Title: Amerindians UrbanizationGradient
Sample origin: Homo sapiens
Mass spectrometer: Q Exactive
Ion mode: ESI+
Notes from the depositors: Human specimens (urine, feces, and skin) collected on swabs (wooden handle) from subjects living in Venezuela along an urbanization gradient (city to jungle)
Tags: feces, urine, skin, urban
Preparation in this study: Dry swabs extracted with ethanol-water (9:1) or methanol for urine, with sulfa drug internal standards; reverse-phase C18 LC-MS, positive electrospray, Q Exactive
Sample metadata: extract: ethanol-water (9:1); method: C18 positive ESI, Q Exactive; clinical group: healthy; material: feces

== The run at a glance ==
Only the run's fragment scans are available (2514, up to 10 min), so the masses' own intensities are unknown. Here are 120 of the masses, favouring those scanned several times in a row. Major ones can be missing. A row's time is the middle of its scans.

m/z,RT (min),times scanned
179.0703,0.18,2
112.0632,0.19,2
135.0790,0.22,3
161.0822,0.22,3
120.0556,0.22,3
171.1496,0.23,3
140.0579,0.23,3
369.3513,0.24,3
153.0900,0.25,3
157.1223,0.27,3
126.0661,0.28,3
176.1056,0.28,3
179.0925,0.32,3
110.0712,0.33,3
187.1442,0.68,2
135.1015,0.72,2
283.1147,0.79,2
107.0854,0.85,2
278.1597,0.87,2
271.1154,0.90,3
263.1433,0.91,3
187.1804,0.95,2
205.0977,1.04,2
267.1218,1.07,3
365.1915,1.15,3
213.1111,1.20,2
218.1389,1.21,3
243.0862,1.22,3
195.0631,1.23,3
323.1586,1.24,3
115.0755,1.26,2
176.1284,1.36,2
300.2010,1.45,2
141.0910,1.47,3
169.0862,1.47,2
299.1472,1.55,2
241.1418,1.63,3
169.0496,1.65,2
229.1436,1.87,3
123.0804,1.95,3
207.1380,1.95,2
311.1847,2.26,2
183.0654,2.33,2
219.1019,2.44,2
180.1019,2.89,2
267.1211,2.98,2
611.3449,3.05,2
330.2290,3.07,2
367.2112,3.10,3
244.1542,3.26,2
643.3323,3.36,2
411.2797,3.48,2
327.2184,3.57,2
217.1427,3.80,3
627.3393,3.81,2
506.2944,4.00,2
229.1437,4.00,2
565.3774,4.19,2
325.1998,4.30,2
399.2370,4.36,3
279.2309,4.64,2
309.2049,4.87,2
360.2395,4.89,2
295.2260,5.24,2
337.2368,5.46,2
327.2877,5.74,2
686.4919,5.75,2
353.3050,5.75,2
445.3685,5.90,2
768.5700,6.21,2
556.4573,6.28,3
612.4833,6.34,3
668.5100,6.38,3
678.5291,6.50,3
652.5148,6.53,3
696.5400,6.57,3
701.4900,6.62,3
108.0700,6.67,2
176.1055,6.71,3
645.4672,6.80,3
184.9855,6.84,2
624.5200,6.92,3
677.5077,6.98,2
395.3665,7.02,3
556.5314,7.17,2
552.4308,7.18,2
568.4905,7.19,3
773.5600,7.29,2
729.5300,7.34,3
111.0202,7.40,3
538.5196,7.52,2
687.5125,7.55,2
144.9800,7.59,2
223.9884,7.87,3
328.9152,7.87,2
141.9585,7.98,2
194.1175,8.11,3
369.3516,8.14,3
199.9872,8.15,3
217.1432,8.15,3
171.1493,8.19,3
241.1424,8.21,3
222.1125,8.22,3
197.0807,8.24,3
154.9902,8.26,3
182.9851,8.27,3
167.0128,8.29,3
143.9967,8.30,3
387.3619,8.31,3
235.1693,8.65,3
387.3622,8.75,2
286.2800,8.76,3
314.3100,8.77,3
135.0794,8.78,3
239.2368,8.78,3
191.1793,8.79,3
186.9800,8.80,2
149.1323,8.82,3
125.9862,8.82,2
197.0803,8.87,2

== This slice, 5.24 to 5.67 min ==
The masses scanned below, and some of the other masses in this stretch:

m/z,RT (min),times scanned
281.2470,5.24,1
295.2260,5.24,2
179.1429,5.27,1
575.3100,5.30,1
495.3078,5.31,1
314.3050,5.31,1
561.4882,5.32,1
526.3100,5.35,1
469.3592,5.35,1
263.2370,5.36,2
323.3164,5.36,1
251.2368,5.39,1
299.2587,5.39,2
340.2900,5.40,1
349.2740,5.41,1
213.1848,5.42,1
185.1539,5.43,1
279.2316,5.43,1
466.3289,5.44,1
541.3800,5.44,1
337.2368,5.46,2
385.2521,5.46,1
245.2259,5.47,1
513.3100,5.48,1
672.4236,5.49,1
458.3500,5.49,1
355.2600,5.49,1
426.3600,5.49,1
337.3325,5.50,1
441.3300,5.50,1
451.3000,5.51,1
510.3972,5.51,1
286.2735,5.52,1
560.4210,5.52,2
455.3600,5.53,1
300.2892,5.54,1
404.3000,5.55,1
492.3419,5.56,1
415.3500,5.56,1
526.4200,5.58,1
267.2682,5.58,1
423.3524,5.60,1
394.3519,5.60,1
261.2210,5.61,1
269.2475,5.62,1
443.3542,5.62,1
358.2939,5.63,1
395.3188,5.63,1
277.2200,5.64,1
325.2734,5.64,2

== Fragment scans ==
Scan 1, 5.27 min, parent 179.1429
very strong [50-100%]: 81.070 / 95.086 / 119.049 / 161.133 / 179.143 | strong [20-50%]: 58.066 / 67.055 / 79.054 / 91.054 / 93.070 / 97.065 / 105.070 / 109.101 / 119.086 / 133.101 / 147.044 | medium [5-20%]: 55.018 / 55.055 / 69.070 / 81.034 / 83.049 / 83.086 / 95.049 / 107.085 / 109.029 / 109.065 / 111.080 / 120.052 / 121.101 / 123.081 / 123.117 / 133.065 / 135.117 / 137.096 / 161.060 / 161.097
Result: The ion is C12H19O+.
Candidates for C12H18O [M+H]+, with the chance of each:
- 2-(cyclohexen-1-yl)cyclohexan-1-one, O=C1CCCCC1C1=CCCCC1 11%
- other 89%

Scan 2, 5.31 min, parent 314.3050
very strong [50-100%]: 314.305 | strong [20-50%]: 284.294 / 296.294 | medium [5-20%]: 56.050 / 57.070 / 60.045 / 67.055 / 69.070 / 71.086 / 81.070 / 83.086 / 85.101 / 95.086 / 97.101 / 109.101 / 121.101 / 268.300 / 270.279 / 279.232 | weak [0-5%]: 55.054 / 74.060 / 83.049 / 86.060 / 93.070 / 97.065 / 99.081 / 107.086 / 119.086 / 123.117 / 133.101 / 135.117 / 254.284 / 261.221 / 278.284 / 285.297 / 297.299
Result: Fragment formulas: 296.294 C19H38NO+, 284.294 C18H38NO+. The ion is C19H40NO2+.
Candidates for C19H39NO2 [M+H]+, with the chance of each:
- 2-amino-1-hydroxynonadecan-3-one, CCCCCCCCCCCCCCCCC(=O)C(N)CO 10%
- other 90%

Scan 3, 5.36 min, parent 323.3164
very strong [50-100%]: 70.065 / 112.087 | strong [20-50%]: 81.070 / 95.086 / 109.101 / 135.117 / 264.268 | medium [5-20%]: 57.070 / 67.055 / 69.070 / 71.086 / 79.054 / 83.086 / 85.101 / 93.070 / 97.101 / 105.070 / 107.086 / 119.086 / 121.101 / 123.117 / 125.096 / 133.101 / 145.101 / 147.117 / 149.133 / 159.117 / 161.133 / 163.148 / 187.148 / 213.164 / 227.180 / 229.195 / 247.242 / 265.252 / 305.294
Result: Low-mass fragments fit 112.087 C5H10N3+, 109.101 C8H13+, 95.086 C7H11+, 81.070 C6H9+, 70.065 C4H8N+. Ranked ion formulas (unconfirmed): C19H39N4+, score 0.23.

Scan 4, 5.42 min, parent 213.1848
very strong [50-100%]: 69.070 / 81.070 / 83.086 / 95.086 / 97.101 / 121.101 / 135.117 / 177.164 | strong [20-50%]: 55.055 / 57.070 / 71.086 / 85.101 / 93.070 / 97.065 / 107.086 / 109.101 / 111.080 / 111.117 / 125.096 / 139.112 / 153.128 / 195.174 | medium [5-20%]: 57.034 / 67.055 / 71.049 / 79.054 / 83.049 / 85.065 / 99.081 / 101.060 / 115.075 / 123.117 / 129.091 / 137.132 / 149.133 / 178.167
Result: Fragment formulas: 177.164 C13H21+, 97.101 C7H13+, 69.070 C5H9+. The ion is C13H25O2+.
Candidates, with the chance of each:
- 13-Hydroxytridecanoic acid, O=C(O)CCCCCCCCCCCCO as [M+H-H2O]+ 4%
- delta-Tridecalactone, CCCCCCCCC1CCCC(=O)O1 as [M+H]+ 4%
- 8-hydroxytridecanoic acid, CCCCCC(O)CCCCCCC(=O)O as [M+H-H2O]+ 3%
- other 89%

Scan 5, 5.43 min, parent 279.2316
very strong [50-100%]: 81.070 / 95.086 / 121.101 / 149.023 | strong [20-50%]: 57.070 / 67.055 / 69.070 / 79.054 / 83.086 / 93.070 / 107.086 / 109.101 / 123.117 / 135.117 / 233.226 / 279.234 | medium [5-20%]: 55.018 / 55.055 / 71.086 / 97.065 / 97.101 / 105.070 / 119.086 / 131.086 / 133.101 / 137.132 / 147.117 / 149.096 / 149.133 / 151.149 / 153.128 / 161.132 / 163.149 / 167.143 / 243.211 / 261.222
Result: Neutral losses: H2O to 261.222, 2 H2O to 243.211, CH2O2 to 233.226. The ion is C18H31O2+. Class: Fatty Acyls. May be an in-source fragment.

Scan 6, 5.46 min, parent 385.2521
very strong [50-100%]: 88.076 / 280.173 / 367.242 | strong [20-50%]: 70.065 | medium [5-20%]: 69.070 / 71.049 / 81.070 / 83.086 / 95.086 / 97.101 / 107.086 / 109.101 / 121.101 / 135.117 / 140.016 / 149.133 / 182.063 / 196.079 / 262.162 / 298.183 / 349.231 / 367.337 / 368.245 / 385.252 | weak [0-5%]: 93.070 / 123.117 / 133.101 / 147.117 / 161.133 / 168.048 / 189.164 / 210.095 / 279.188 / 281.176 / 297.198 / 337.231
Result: Neutral losses: H2O to 367.242, 2 H2O to 349.231. Peaks explained: 367.242 C20H35N2O2S+, 349.231 C20H33N2OS+, 298.183 C16H28NO2S+, 280.173 C16H26NOS+, 88.076 C4H10NO+, 70.065 C4H8N+. [M+H]+ of C20H36N2O3S; best candidate, uncertain: Ibutilide, CCCCCCCN(CC)CCCC(O)c1ccc(NS(C)(=O)=O)cc1.
Candidates for C20H36N2O3S [M+H]+, with the chance of each:
- Ibutilide, CCCCCCCN(CC)CCCC(O)c1ccc(NS(C)(=O)=O)cc1 56%
- other 44%

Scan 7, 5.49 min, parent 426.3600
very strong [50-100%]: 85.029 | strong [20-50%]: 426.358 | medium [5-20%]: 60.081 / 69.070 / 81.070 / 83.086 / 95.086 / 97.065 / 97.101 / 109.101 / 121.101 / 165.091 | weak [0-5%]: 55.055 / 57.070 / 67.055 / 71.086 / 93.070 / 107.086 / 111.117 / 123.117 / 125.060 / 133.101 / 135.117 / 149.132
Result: acylcarnitine; CAR 18:1; C25H47NO4; [M+H]+.

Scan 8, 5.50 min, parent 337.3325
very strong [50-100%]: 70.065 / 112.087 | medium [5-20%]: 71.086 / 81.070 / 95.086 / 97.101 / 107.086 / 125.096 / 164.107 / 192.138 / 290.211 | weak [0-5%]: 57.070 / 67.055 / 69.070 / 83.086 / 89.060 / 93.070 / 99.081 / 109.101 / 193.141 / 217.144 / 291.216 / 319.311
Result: Low-mass fragments fit 112.087 C5H10N3+, 107.086 C8H11+, 97.101 C7H13+, 71.086 C5H11+, 70.065 C4H8N+.

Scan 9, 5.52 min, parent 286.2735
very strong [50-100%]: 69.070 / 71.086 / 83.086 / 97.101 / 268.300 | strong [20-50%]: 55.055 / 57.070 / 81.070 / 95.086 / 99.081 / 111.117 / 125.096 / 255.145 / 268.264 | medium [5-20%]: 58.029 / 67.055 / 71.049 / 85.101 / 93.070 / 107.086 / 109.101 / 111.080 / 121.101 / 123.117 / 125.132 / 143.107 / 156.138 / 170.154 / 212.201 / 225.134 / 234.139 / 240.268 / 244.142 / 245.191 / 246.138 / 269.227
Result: Neutral losses: H2O to 268.264, CH2O2 to 240.268. Assigned product ions: 97.101 C7H13+, 83.086 C6H11+, 71.086 C5H11+, 69.070 C5H9+. The ion is C17H36NO2+.

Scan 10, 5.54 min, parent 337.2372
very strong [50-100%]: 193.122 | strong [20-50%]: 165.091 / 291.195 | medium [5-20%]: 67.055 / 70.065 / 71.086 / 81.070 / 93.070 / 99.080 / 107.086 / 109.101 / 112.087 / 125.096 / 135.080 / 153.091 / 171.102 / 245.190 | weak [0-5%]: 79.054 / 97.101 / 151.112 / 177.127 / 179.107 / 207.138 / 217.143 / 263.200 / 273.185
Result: Neutral losses: C2H6O to 291.195. Low-mass fragments fit 112.087 C5H10N3+, 107.086 C8H11+, 71.086 C5H11+, 70.065 C4H8N+, 67.055 C5H7+.

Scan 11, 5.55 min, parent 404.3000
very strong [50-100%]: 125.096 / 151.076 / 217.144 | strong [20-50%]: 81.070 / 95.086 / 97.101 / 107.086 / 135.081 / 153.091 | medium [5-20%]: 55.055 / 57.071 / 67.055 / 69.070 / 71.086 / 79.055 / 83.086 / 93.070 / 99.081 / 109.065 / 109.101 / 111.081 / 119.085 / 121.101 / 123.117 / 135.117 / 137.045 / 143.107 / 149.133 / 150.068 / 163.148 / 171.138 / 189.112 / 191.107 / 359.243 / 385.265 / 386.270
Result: Likely formula C21H38O6 ([M+NH4]+, ion C21H42NO6+). Class: Fatty Acyls.
Candidates for C21H38O6 [M+NH4]+, with the chance of each:
- CCOC(=O)CCCCCCCOC(=O)CCCCCCCC(=O)OCC (in silico) 12%
- CCOC(=O)CCCCCCCC(=O)OCCCCCCCCCC(=O)O (in silico) 7%
- other 81%

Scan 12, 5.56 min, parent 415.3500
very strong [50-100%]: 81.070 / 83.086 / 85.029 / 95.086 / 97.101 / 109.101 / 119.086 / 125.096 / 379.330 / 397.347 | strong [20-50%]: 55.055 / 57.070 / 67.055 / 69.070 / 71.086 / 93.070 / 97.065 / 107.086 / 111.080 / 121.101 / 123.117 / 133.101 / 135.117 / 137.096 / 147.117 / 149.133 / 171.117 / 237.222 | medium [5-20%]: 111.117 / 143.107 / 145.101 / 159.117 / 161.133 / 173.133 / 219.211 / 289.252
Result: Neutral losses: 2 H2O to 379.330. Low-mass fragments fit 119.086 C9H11+, 109.101 C8H13+, 97.101 C7H13+, 95.086 C7H11+, 81.070 C6H9+.

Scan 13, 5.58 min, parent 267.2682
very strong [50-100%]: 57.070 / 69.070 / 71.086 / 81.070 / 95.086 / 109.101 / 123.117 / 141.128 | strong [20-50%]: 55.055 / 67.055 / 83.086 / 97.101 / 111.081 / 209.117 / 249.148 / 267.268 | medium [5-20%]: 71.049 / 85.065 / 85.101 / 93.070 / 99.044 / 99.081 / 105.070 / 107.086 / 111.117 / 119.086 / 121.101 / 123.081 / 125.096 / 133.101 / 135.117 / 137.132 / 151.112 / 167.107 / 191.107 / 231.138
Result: The ion is C18H35O+. Class: Fatty Acyls.

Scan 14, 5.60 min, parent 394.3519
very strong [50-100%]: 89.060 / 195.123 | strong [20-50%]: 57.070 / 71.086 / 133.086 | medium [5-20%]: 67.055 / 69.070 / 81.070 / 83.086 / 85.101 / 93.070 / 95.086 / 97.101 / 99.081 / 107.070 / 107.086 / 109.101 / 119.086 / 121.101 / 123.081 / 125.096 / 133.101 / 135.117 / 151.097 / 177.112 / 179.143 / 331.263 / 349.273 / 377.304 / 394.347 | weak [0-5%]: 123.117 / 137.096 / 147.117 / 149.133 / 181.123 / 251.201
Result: Likely formula C21H44O5 ([M+NH4]+, ion C21H48NO5+). Class: Organooxygen compounds.

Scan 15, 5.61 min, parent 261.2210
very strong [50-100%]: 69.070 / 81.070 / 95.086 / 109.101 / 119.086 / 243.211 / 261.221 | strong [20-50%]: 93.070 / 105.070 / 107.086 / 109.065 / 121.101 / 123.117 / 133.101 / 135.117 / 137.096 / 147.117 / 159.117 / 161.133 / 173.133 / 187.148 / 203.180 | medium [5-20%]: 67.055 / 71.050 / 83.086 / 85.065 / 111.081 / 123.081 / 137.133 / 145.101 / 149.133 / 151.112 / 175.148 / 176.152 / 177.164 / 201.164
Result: Fragments: 243.211 C18H27+, 119.086 C9H11+, 109.101 C8H13+, 95.086 C7H11+, 81.070 C6H9+, 69.070 C5H9+. The ion is C18H29O+.

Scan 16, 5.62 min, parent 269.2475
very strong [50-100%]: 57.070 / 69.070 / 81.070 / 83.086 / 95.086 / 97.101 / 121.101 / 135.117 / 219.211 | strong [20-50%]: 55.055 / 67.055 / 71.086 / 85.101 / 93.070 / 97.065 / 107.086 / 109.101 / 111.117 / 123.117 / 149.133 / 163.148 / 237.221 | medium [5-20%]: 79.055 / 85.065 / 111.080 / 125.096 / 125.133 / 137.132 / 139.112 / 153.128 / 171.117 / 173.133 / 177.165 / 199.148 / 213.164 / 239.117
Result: Assigned ions: 83.086 C6H11+, 69.070 C5H9+. The ion is C17H33O2+. Class: Fatty Acyls.
Candidates for C17H34O3 [M+H-H2O]+, with the chance of each:
- methyl 7-hydroxyhexadecanoate, CCCCCCCCCC(O)CCCCCC(=O)OC 7%
- methyl 10-hydroxyhexadecanoate, CCCCCCC(O)CCCCCCCCC(=O)OC 7%
- methyl 8-hydroxyhexadecanoate, CCCCCCCCC(O)CCCCCCC(=O)OC 6%
- methyl 6-hydroxyhexadecanoate, CCCCCCCCCCC(O)CCCCC(=O)OC 5%
- methyl 9-hydroxyhexadecanoate, CCCCCCCC(O)CCCCCCCC(=O)OC 3%
- other 72%

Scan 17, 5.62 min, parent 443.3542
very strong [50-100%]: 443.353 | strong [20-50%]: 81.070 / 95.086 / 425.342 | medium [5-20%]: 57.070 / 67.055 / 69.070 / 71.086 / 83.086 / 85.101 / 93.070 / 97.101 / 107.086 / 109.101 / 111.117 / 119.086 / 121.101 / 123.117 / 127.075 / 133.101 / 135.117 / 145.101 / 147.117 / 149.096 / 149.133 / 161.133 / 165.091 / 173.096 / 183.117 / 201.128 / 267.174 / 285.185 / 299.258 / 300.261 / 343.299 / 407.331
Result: Level 3: related to the [M+H-H2O]+ ion of cholestan-6-oxo-3,5-diol (LMST01010126), CC(C)CCCC(C)C1CCC2C3CC(=O)C4(O)CC(O)CCC4(C)C3CCC12C, with +C2H2O (+42.0106 Da). Ion formula C29H47O3+. The scaffold is a hypothesis.

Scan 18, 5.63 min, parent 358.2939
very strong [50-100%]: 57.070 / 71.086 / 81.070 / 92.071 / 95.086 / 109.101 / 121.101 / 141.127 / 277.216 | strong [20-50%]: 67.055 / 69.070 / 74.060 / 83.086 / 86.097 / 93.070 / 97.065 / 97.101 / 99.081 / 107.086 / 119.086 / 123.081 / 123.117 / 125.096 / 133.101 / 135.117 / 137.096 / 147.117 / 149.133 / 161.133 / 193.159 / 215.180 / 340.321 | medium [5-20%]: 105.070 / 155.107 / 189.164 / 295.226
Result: Fragment formulas: 81.070 C6H9+, 71.086 C5H11+. Best ion formula, uncertain: C20H40NO4+.

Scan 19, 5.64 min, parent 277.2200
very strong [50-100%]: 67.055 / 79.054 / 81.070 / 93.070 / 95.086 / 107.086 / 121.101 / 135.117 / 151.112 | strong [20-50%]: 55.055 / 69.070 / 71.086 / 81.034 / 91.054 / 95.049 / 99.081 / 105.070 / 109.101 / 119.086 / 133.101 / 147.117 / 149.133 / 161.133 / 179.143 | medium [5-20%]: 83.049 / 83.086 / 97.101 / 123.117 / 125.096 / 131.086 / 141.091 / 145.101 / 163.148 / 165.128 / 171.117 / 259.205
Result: Low-mass fragments fit 71.086 C5H11+, 69.070 C5H9+, 67.055 C5H7+, 55.055 C4H7+.

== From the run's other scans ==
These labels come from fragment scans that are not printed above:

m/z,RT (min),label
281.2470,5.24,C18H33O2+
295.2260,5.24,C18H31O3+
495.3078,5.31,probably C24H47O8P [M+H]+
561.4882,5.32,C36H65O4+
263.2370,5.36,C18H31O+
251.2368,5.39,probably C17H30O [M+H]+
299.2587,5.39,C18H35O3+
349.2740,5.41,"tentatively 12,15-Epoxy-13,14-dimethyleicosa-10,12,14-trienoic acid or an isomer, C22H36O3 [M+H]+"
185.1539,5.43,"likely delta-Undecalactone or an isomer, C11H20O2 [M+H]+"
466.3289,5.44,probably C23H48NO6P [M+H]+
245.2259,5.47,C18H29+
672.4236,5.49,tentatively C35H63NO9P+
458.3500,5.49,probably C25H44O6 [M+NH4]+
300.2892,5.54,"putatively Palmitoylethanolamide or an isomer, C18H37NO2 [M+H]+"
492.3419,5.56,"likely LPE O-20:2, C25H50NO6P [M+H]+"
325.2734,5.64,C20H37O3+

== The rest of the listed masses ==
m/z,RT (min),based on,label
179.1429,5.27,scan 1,C12H19O+
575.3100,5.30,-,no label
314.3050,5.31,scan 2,C19H40NO2+
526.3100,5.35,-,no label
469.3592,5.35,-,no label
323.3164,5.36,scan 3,no label
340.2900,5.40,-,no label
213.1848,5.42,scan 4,C13H25O2+
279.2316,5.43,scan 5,C18H31O2+
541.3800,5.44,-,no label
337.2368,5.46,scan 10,no label
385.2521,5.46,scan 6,"tentatively Ibutilide, C20H36N2O3S [M+H]+"
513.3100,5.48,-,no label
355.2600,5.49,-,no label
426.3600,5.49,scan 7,"CAR 18:1, C25H47NO4 [M+H]+"
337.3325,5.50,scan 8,no label
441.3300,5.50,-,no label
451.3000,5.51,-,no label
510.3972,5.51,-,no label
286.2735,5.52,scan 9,C17H36NO2+
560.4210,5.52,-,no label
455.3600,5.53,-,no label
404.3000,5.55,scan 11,probably C21H38O6 [M+NH4]+
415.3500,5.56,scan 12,no label
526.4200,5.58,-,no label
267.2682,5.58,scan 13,C18H35O+
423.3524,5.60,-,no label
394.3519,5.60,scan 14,probably C21H44O5 [M+NH4]+
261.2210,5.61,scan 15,C18H29O+
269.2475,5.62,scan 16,C17H33O2+
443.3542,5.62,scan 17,C29H47O3+
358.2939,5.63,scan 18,tentatively C20H40NO4+
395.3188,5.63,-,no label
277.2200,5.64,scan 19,no label